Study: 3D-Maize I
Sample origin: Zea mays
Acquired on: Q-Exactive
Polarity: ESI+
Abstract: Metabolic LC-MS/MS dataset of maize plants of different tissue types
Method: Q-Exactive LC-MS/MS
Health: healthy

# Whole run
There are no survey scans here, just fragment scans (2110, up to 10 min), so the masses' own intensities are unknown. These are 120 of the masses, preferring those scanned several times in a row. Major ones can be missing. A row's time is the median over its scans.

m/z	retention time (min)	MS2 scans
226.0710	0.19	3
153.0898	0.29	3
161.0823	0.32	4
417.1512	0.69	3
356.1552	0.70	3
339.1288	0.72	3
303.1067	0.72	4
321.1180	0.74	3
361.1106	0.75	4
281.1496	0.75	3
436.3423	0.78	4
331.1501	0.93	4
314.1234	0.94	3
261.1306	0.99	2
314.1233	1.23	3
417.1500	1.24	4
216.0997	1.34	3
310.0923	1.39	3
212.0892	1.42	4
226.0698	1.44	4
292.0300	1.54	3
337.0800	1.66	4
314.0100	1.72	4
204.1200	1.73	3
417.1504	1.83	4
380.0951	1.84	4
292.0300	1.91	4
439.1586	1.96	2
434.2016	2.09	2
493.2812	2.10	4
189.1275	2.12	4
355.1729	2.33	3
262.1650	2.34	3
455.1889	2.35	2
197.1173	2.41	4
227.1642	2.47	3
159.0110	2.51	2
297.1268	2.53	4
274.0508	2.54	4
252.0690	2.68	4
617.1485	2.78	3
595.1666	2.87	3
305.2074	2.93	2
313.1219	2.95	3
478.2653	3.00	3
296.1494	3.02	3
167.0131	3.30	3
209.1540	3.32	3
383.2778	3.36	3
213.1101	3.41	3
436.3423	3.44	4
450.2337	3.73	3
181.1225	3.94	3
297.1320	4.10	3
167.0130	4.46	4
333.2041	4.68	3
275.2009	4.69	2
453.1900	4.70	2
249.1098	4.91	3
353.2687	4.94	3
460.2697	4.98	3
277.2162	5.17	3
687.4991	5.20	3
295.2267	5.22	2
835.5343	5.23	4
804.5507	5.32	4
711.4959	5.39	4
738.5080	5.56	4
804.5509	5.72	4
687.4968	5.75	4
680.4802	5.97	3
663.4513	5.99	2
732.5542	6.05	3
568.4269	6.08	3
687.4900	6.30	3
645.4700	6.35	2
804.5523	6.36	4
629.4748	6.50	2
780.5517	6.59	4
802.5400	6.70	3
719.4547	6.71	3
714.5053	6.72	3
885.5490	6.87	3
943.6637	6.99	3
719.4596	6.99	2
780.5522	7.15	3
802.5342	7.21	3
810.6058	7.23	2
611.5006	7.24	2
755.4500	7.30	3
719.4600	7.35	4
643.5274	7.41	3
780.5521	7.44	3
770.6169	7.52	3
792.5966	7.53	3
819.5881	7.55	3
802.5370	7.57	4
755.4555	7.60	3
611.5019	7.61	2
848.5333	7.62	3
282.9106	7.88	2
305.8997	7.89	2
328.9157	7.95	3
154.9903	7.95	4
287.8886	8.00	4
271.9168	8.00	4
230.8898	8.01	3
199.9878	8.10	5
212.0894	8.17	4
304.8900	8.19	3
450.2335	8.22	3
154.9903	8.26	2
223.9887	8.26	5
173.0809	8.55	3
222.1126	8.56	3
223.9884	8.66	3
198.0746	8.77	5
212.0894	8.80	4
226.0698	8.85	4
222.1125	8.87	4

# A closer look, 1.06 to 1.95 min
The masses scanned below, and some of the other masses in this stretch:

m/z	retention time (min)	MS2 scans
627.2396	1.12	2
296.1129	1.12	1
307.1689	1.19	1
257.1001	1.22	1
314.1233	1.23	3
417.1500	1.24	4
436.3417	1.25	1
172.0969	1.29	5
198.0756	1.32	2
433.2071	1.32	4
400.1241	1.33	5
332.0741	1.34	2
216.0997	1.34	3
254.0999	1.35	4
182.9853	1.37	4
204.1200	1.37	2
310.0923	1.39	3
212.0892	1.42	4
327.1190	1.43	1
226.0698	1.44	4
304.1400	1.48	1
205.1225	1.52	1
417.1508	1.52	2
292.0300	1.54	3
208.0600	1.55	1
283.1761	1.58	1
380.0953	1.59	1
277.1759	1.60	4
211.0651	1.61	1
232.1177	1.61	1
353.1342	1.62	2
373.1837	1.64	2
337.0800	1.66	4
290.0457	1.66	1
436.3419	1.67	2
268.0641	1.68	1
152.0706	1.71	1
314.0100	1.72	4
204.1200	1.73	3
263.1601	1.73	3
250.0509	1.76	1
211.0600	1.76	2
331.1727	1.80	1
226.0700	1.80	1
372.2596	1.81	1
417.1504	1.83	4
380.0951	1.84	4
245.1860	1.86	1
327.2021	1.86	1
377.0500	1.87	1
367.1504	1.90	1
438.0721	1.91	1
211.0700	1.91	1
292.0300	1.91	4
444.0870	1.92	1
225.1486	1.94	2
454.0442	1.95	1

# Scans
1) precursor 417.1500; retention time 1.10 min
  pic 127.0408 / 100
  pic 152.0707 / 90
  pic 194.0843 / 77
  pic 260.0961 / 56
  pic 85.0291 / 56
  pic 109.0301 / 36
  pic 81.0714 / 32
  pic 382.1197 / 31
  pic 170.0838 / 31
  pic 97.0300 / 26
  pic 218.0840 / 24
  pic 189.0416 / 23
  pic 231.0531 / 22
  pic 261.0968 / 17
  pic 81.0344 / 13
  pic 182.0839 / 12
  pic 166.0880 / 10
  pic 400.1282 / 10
Ion formula probably C17H25N2O10+. This ion alone may not settle the call.

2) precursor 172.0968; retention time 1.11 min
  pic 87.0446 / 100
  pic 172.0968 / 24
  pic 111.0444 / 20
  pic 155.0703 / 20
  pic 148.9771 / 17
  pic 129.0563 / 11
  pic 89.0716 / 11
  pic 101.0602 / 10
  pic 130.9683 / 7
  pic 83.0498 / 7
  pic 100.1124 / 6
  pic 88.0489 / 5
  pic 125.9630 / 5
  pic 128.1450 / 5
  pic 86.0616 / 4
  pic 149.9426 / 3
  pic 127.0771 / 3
Ion formula probably C8H14NO3+. A better scan would help confirm this. Estimated probability 0.78.
Peak assignments: 83.0498: C5H7O+ (loss of C3H7NO2) | 87.0446: C4H7O2+ (loss of C4H7NO) | 100.1124: C6H14N+ (loss of C2O3) | 101.0602: C5H9O2+ (loss of C3H5NO) | 111.0444: C6H7O2+ (loss of C2H7NO) | 155.0703: C8H11O3+ (loss of NH3) | 172.0968: C8H14NO3+ (precursor)

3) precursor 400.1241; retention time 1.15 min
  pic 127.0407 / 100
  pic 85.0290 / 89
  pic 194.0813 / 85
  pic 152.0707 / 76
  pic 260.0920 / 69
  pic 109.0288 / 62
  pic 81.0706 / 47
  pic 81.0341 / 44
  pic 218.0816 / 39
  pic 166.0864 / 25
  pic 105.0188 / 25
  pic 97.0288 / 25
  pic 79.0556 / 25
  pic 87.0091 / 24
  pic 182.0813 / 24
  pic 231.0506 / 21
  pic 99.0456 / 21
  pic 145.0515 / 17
Likely formula C17H21NO10 ([M+H]+, ion C17H22NO10+). Estimated probability 0.98.
Chance of each structure for C17H21NO10 [M+H]+: 0.14 O=C(O)CC(=O)OCC1OC(N2C(=O)C3CC=CCC3C2=O)C(O)C(O)C1O (in silico) | 0.86 other
Peak assignments: 81.0341: C5H5O+ | 81.0706: C6H9+ | 85.0290: C4H5O2+ | 97.0288: C5H5O2+ | 105.0188: C3H5O4+ | 109.0288: C6H5O2+ | 152.0707: C8H10NO2+ | 166.0864: C9H12NO2+ | 182.0813: C9H12NO3+ | 194.0813: C10H12NO3+ | 218.0816: C12H12NO3+ (loss of C5H10O7) | 231.0506: C9H11O7+ (loss of C8H11NO3) | 260.0920: C14H14NO4+ (loss of C3H8O6)

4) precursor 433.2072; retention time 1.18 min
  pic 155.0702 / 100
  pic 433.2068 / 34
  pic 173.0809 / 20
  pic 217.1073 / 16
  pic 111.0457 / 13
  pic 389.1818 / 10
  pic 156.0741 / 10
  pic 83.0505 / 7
[M+H]+ of C20H32O10; best candidate, uncertain: 1,4,7,14,17,20-hexaoxacyclohexacosane-8,13,21,26-tetrone, O=C1CCCCC(=O)OCCOCCOC(=O)CCCCC(=O)OCCOCCO1. Estimated probability 0.66. Likely class: Carboxylic acids and derivatives.
Chance of each structure for C20H32O10 [M+H]+: 0.66 1,4,7,14,17,20-hexaoxacyclohexacosane-8,13,21,26-tetrone, O=C1CCCCC(=O)OCCOCCOC(=O)CCCCC(=O)OCCOCCO1 | 0.34 other
Peak assignments: 155.0702: C8H11O3+ | 173.0809: C8H13O4+ | 217.1073: C10H17O5+ | 389.1818: C18H29O9+ (loss of C2H4O) | 433.2068: C20H33O10+ (precursor)

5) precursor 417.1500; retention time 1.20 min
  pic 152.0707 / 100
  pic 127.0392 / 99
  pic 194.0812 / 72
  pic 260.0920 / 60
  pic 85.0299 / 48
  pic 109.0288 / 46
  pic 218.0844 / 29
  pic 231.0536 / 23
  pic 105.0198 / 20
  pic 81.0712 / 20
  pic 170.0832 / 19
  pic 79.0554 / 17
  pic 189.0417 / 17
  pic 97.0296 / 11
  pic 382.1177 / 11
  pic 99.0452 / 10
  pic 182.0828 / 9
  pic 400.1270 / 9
Likely formula C17H21NO10 ([M+NH4]+, ion C17H25N2O10+). This ion alone may not settle the call. Estimated probability 0.73.
Peak assignments: 79.0554: C6H7+ | 97.0296: C5H5O2+ | 99.0452: C5H7O2+ | 109.0288: C6H5O2+ | 127.0392: C6H7O3+ | 152.0707: C8H10NO2+ | 189.0417: C10H7NO3+• | 194.0812: C10H12NO3+ | 218.0844: C15H10N2+• | 260.0920: C14H14NO4+ | 400.1270: C17H22NO10+ (loss of NH3)

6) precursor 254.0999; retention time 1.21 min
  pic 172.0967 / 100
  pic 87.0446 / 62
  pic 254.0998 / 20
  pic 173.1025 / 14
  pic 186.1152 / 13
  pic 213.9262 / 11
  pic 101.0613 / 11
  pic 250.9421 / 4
Likely formula C10H17NO5 ([M+Na]+, ion C10H17NNaO5+). A better scan would help confirm this. Estimated probability 0.71.
Chance of each structure for C10H17NO5 [M+Na]+: 0.29 2-[acetyl(2-acetyloxyethyl)amino]ethyl acetate, CC(=O)OCCN(CCOC(C)=O)C(C)=O | 0.71 other
Peak assignments: 87.0446: C4H7O2+ (loss of C6H10NNaO3) | 172.0967: C8H14NO3+ (loss of C2H3NaO2) | 254.0998: C10H17NNaO5+ (precursor)

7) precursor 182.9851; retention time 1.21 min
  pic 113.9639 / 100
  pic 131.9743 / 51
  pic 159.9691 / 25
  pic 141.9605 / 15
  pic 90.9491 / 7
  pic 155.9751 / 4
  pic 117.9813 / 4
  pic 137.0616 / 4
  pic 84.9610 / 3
Likely inorganic or metal-containing ion. Estimated probability 0.80.

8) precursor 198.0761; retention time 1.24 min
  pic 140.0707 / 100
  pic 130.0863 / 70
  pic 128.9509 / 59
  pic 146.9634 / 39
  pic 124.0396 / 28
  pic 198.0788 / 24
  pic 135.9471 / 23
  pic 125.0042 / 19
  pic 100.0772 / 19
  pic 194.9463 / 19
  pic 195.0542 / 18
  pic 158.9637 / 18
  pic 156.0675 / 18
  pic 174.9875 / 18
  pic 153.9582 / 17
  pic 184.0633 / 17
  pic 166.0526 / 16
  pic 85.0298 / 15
Composition C9H12NO4+; not identified further. A better scan would help confirm this. Much of the strong signal is not assigned to this ion.

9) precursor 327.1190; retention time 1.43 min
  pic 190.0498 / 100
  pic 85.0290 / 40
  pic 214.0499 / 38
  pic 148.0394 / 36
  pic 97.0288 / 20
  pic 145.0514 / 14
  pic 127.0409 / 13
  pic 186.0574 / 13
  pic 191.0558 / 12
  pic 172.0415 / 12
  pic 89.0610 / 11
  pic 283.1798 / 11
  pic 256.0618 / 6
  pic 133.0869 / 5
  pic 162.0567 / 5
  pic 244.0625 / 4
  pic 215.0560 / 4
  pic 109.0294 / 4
Tentatively O=C1c2ccccc2C(=O)N1C1OC(CO)C(O)C(O)C1O or a related isomer (C14H15NO7, [M+NH4]+). Estimated probability 0.52. Likely class: Isoindoles and derivatives.
Chance of each structure for C14H15NO7 [M+NH4]+: 0.39 O=C1c2ccccc2C(=O)N1C1OC(CO)C(O)C(O)C1O | 0.08 O=C1c2ccccc2C(=O)N1CC1OC(O)C(O)C(O)C1O | 0.05 O=C1c2ccccc2C(=O)N1C1C(O)OC(CO)C(O)C1O | 0.48 other
Peak assignments: 85.0290: C4H5O2+ | 97.0288: C5H5O2+ | 109.0294: C6H5O2+ | 133.0869: C6H13O3+ (loss of C8H6N2O4) | 148.0394: C8H6NO2+ (loss of C6H13NO5) | 190.0498: C10H8NO3+ (loss of C4H11NO4) | 214.0499: C12H8NO3+ | 256.0618: C14H10NO4+

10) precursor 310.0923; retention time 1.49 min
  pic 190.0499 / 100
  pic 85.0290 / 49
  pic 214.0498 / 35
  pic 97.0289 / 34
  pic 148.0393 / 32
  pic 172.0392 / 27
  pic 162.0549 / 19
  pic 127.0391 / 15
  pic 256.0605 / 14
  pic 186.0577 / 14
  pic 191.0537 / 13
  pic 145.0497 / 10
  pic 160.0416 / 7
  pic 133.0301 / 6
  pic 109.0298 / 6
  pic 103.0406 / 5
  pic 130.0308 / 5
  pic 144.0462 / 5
Comes out with scan 9, and the two masses fit one molecule, C14H15NO7, as [M+NH4]+ there and [M+H]+ here. [M+H]+ of C14H15NO7; best candidate, uncertain: O=C1c2ccccc2C(=O)N1C1OC(CO)C(O)C(O)C1O. Estimated probability 0.53. Likely class: Isoindoles and derivatives.
Chance of each structure for C14H15NO7 [M+H]+: 0.53 O=C1c2ccccc2C(=O)N1C1OC(CO)C(O)C(O)C1O | 0.05 O=C1c2ccccc2C(=O)N1C1C(O)OC(CO)C(O)C1O | 0.42 other
Peak assignments: 85.0290: C4H5O2+ | 97.0289: C5H5O2+ | 127.0391: C6H7O3+ (loss of C8H9NO4) | 145.0497: C6H9O4+ (loss of C8H7NO3) | 148.0393: C8H6NO2+ (loss of C6H10O5) | 162.0549: C9H8NO2+ (loss of C5H8O5) | 172.0392: C10H6NO2+ (loss of C4H10O5) | 190.0499: C10H8NO3+ (loss of C4H8O4) | 214.0498: C12H8NO3+ | 256.0605: C14H10NO4+ (loss of 3 H2O)

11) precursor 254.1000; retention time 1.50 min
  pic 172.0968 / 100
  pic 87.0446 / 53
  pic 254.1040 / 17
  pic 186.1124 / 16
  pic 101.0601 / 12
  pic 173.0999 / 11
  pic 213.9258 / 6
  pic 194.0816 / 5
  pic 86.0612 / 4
[M+Na]+ of C10H17NO5; best candidate, uncertain: 2-[acetyl(2-acetyloxyethyl)amino]ethyl acetate, CC(=O)OCCN(CCOC(C)=O)C(C)=O. Estimated probability 0.64. Likely class: Carboxylic acids and derivatives.
Chance of each structure for C10H17NO5 [M+Na]+: 0.64 2-[acetyl(2-acetyloxyethyl)amino]ethyl acetate, CC(=O)OCCN(CCOC(C)=O)C(C)=O | 0.36 other
Peak assignments: 86.0612: C4H8NO+ (loss of C6H9NaO4) | 87.0446: C4H7O2+ (loss of C6H10NNaO3) | 101.0601: C5H9O2+ (loss of C5H8NNaO3) | 172.0968: C8H14NO3+ (loss of C2H3NaO2) | 186.1124: C9H16NO3+ (loss of CHNaO2) | 194.0816: C10H12NO3+

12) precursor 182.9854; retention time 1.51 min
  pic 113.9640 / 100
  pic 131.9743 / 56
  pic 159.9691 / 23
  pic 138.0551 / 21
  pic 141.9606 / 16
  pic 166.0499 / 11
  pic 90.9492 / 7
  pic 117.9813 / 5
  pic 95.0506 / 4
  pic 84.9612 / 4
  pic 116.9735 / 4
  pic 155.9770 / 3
Likely inorganic or metal-containing ion. Estimated probability 0.80.

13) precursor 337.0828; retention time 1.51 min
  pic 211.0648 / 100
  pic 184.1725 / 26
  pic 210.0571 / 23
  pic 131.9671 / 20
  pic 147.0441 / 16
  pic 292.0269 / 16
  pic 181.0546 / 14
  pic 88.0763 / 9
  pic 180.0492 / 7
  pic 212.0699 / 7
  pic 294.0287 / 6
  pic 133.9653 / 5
Mass differences fit C2H7N to 292.0269. Small ions: 88.0763 C4H10NO+.

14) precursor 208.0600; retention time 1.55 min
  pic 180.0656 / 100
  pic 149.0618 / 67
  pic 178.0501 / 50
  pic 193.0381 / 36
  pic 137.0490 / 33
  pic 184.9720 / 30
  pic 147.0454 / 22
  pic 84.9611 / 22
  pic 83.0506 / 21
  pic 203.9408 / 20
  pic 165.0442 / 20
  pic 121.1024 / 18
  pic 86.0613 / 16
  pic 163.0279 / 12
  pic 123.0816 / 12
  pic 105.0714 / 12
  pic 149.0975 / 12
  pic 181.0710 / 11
Mass differences fit CO to 180.0656, CH2O to 178.0501.

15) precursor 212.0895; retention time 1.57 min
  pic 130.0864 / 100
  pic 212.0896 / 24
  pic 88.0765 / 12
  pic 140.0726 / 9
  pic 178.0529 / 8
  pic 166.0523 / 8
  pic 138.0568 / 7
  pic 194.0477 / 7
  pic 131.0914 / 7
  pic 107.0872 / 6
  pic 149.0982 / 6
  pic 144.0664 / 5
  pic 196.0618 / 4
Ion formula probably C8H15NNaO4+. Estimated probability 0.66.
Chance of each structure for C8H15NO4 [M+Na]+: 0.14 CC(=O)OCCN(CCO)C(C)=O (in silico) | 0.86 other
Peak assignments: 88.0765: C4H10NO+ (loss of C4H5NaO3) | 130.0864: C6H12NO2+ (loss of C2H3NaO2) | 144.0664: C6H10NO3+ (loss of C2H5NaO) | 212.0896: C8H15NNaO4+ (precursor)

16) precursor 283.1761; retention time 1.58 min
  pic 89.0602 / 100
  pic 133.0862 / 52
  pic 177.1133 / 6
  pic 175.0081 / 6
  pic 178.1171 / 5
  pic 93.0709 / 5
[M+H]+ of C12H26O7, probably Hexaethylene glycol, OCCOCCOCCOCCOCCOCCO. Estimated probability 0.82. Likely class: Organooxygen compounds.
Chance of each structure for C12H26O7 [M+H]+: 0.82 Hexaethylene glycol, OCCOCCOCCOCCOCCOCCO | 0.18 other
Peak assignments: 89.0602: C4H9O2+ (piece *CCOCCO) | 93.0709: C7H9+ | 133.0862: C6H13O3+ (piece *CCOCCOCCO) | 177.1133: C8H17O4+ (piece *CCOCCOCCOCCO)

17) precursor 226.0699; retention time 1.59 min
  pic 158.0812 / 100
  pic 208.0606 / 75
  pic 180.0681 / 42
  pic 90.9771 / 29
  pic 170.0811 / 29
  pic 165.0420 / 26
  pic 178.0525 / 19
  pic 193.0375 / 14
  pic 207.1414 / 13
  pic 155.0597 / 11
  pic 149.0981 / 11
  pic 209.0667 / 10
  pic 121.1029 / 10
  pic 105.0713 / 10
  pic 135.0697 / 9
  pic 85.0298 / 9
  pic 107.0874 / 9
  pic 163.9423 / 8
Ion formula probably C10H12NO5+. A better scan would help confirm this. Estimated probability 0.79.
Peak assignments: 165.0420: C8H7NO3+• | 170.0811: C8H12NO3+ (loss of C2O2) | 193.0375: C9H7NO4+• | 208.0606: C10H10NO4+ (loss of H2O)

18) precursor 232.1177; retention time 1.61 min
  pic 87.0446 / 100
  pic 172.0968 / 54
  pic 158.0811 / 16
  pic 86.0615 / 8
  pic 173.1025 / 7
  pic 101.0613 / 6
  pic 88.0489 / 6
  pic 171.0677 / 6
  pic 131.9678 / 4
Likely formula C10H17NO5 ([M+H]+, ion C10H18NO5+). Estimated probability 0.82. Likely class: Carboxylic acids and derivatives. A better scan would help confirm this.
Chance of each structure for C10H17NO5 [M+H]+: 0.05 2-[acetyl(2-acetyloxyethyl)amino]ethyl acetate, CC(=O)OCCN(CCOC(C)=O)C(C)=O | 0.03 5-(3-carboxypropylamino)-3-methyl-5-oxopentanoic acid, CC(CC(=O)O)CC(=O)NCCCC(=O)O | 0.03 CC(C)C(NC(=O)CCCC(=O)O)C(=O)O | 0.89 other
Peak assignments: 87.0446: C4H7O2+ (loss of C6H11NO3) | 158.0811: C7H12NO3+ (loss of C3H6O2) | 172.0968: C8H14NO3+ (loss of C2H4O2)

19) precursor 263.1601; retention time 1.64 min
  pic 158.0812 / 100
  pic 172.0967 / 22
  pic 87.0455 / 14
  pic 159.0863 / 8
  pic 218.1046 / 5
Ion formula probably C11H23N2O5+. Estimated probability 0.80.
Chance of each structure: 0.06 NCCOCCOCCNC(=O)CCCC(=O)O as [M+H]+ | 0.06 2-(butanoylamino)-5-ethoxy-5-oxopentanoic acid, CCCC(=O)NC(CCC(=O)OCC)C(=O)O as [M+NH4]+ | 0.88 other
Peak assignments: 158.0812: C7H12NO3+ (loss of C4H11NO2) | 172.0967: C8H14NO3+ (loss of C3H9NO2)

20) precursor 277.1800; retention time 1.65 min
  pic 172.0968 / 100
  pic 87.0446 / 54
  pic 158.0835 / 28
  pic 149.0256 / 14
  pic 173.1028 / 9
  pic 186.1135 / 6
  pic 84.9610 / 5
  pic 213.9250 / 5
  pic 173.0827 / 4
Ion formula probably C17H25O3+. A better scan would help confirm this. Much of the strong signal is not assigned to this ion.

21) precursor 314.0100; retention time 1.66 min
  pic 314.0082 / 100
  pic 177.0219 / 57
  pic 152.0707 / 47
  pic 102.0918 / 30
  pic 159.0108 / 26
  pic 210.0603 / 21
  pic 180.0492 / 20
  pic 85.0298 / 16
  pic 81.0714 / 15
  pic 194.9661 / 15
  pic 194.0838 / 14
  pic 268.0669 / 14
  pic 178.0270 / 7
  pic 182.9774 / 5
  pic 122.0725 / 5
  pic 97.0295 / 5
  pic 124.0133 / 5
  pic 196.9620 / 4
Tentatively Thiamethoxam, CN1COCN(Cc2cnc(Cl)s2)C1=N[N+](=O)[O-] or a related isomer (C8H10ClN5O3S, [M+Na]+). This ion alone may not settle the call. Estimated probability 0.64.
Peak assignments: 97.0295: C5H5O2+ | 122.0725: C6H8N3+ (loss of C2H2ClN2NaO3S) | 177.0219: C5H6N4NaS+ (loss of C3H4ClNO3) | 210.0603: C5H9N5NaO3+ (loss of C3HClS) | 314.0082: C8H10ClN5NaO3S+ (precursor)

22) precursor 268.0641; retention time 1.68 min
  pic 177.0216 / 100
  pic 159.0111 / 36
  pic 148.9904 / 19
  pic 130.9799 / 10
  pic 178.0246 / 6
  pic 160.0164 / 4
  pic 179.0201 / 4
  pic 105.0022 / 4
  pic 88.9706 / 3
Tentative formulas, best first: C12H14NO4S+, score 0.80. Top candidate: [M+H]+ of C12H13NO4S. If C12H14NO4S+: fragment formulas: 177.0216 C6H9O4S+, 159.0111 C6H7O3S+, 148.9904 C4H5O4S+, 130.9799 C4H3O3S+.

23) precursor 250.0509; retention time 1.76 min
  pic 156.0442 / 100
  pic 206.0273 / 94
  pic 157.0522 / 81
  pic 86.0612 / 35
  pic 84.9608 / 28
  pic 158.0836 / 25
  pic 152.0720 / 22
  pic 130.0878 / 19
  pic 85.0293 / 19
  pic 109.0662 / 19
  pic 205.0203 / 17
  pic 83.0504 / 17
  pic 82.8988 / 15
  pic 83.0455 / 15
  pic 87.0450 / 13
Small ions: 87.0450 C4H7O2+, 85.0293 C4H5O2+.

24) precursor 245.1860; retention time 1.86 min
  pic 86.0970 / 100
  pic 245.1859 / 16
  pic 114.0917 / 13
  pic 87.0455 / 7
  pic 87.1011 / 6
Likely formula C12H24N2O3 ([M+H]+, ion C12H25N2O3+). Estimated probability 0.96. Likely class: Carboxylic acids and derivatives.
Chance of each structure for C12H24N2O3 [M+H]+: 0.06 Isoleucylisoleucine, CCC(C)C(N)C(=O)NC(C(=O)O)C(C)CC | 0.05 Leucylleucine, CC(C)CC(N)C(=O)NC(CC(C)C)C(=O)O | 0.05 H-Leu-Ile-OH, CCC(C)C(NC(=O)C(N)CC(C)C)C(=O)O | 0.04 H-Ile-Leu-OH, CCC(C)C(N)C(=O)NC(CC(C)C)C(=O)O | 0.80 other
Peak assignments: 86.0970: C5H12N+ (loss of C7H13NO3) | 114.0917: C6H12NO+ (loss of C6H13NO2) | 245.1859: C12H25N2O3+ (precursor)

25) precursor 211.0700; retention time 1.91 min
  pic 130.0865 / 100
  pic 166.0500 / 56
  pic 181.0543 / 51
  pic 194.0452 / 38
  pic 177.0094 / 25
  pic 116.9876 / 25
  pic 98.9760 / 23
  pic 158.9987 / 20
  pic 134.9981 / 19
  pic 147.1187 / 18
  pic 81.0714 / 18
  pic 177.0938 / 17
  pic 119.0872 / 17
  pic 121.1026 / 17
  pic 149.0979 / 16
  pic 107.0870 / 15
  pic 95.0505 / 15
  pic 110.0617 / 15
Mass differences fit NH3 to 194.0452, CH3NO to 166.0500. Small ions: 130.0865 C6H12NO2+.

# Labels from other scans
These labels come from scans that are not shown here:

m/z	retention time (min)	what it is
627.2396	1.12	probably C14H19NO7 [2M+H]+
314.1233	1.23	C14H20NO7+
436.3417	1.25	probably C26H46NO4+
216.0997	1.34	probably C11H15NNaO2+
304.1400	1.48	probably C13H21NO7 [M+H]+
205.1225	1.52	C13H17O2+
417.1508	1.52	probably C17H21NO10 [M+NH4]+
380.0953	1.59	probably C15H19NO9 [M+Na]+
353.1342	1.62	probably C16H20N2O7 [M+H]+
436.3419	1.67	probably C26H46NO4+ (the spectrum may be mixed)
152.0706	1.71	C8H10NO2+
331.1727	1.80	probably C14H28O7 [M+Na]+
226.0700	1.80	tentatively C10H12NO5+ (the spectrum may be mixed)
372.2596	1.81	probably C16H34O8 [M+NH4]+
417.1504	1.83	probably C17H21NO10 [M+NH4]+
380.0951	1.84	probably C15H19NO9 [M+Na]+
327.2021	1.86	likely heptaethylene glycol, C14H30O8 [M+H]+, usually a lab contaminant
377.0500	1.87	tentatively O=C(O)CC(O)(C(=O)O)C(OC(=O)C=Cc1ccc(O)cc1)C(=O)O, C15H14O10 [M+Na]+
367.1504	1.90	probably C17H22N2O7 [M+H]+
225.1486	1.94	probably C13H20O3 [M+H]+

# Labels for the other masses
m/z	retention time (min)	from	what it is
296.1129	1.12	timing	probably [M+H-H2O]+ of the molecule that gives 627.2396 (C14H19NO7)
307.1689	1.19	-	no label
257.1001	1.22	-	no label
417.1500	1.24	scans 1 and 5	probably C17H21NO10 [M+NH4]+
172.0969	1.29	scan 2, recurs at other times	tentatively C8H14NO3+ (perhaps background, or a peak's tail)
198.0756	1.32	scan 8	probably C9H12NO4+ (the spectrum may be mixed)
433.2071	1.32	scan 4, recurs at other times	tentatively 1,4,7,14,17,20-hexaoxacyclohexacosane-8,13,21,26-tetrone, C20H32O10 [M+H]+, usually a lab contaminant (perhaps background, or a peak's tail)
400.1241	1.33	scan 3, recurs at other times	probably C17H21NO10 [M+H]+ (perhaps background, or a peak's tail)
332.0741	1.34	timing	probably [M+Na]+ of the molecule that gives 310.0923 (tentatively O=C1c2ccccc2C(=O)N1C1OC(CO)C(O)C(O)C1O)
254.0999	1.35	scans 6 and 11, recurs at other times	tentatively 2-[acetyl(2-acetyloxyethyl)amino]ethyl acetate, C10H17NO5 [M+Na]+, usually a lab contaminant (perhaps background, or a peak's tail)
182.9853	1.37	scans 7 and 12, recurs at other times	probably an inorganic or metal-containing ion (perhaps background, or a peak's tail)
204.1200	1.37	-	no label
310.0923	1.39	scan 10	tentatively O=C1c2ccccc2C(=O)N1C1OC(CO)C(O)C(O)C1O, C14H15NO7 [M+H]+
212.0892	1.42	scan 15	tentatively C8H15NNaO4+
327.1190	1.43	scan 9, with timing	probably [M+NH4]+ of the molecule that gives 310.0923 (tentatively O=C1c2ccccc2C(=O)N1C1OC(CO)C(O)C(O)C1O)
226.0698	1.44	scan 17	tentatively C10H12NO5+
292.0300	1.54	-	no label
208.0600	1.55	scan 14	no label
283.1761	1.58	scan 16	likely Hexaethylene glycol, C12H26O7 [M+H]+, usually a lab contaminant
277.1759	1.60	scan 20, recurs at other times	tentatively C17H25O3+ (the spectrum may be mixed) (perhaps background, or a peak's tail)
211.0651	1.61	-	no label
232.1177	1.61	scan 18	probably C10H17NO5 [M+H]+
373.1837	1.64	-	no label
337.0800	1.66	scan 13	no label
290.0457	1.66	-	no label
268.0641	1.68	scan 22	no label
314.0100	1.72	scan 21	tentatively Thiamethoxam or an isomer, C8H10ClN5O3S [M+Na]+
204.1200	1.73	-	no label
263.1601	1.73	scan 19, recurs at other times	tentatively C11H23N2O5+ (perhaps background, or a peak's tail)
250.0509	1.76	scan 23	no label
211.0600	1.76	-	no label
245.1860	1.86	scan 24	probably C12H24N2O3 [M+H]+
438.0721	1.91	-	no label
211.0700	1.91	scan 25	no label
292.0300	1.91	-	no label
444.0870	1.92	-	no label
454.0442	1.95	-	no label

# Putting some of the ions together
- At 1.12 min, 2 masses probably come from one molecule, C14H19NO7: 627.2396 [2M+H]+ and 296.1129 [M+H-H2O]+.
- At 1.39 min, 3 masses probably come from one molecule, tentatively O=C1c2ccccc2C(=O)N1C1OC(CO)C(O)C(O)C1O (C14H15NO7): 310.0923 [M+H]+, 332.0741 [M+Na]+ and 327.1190 [M+NH4]+.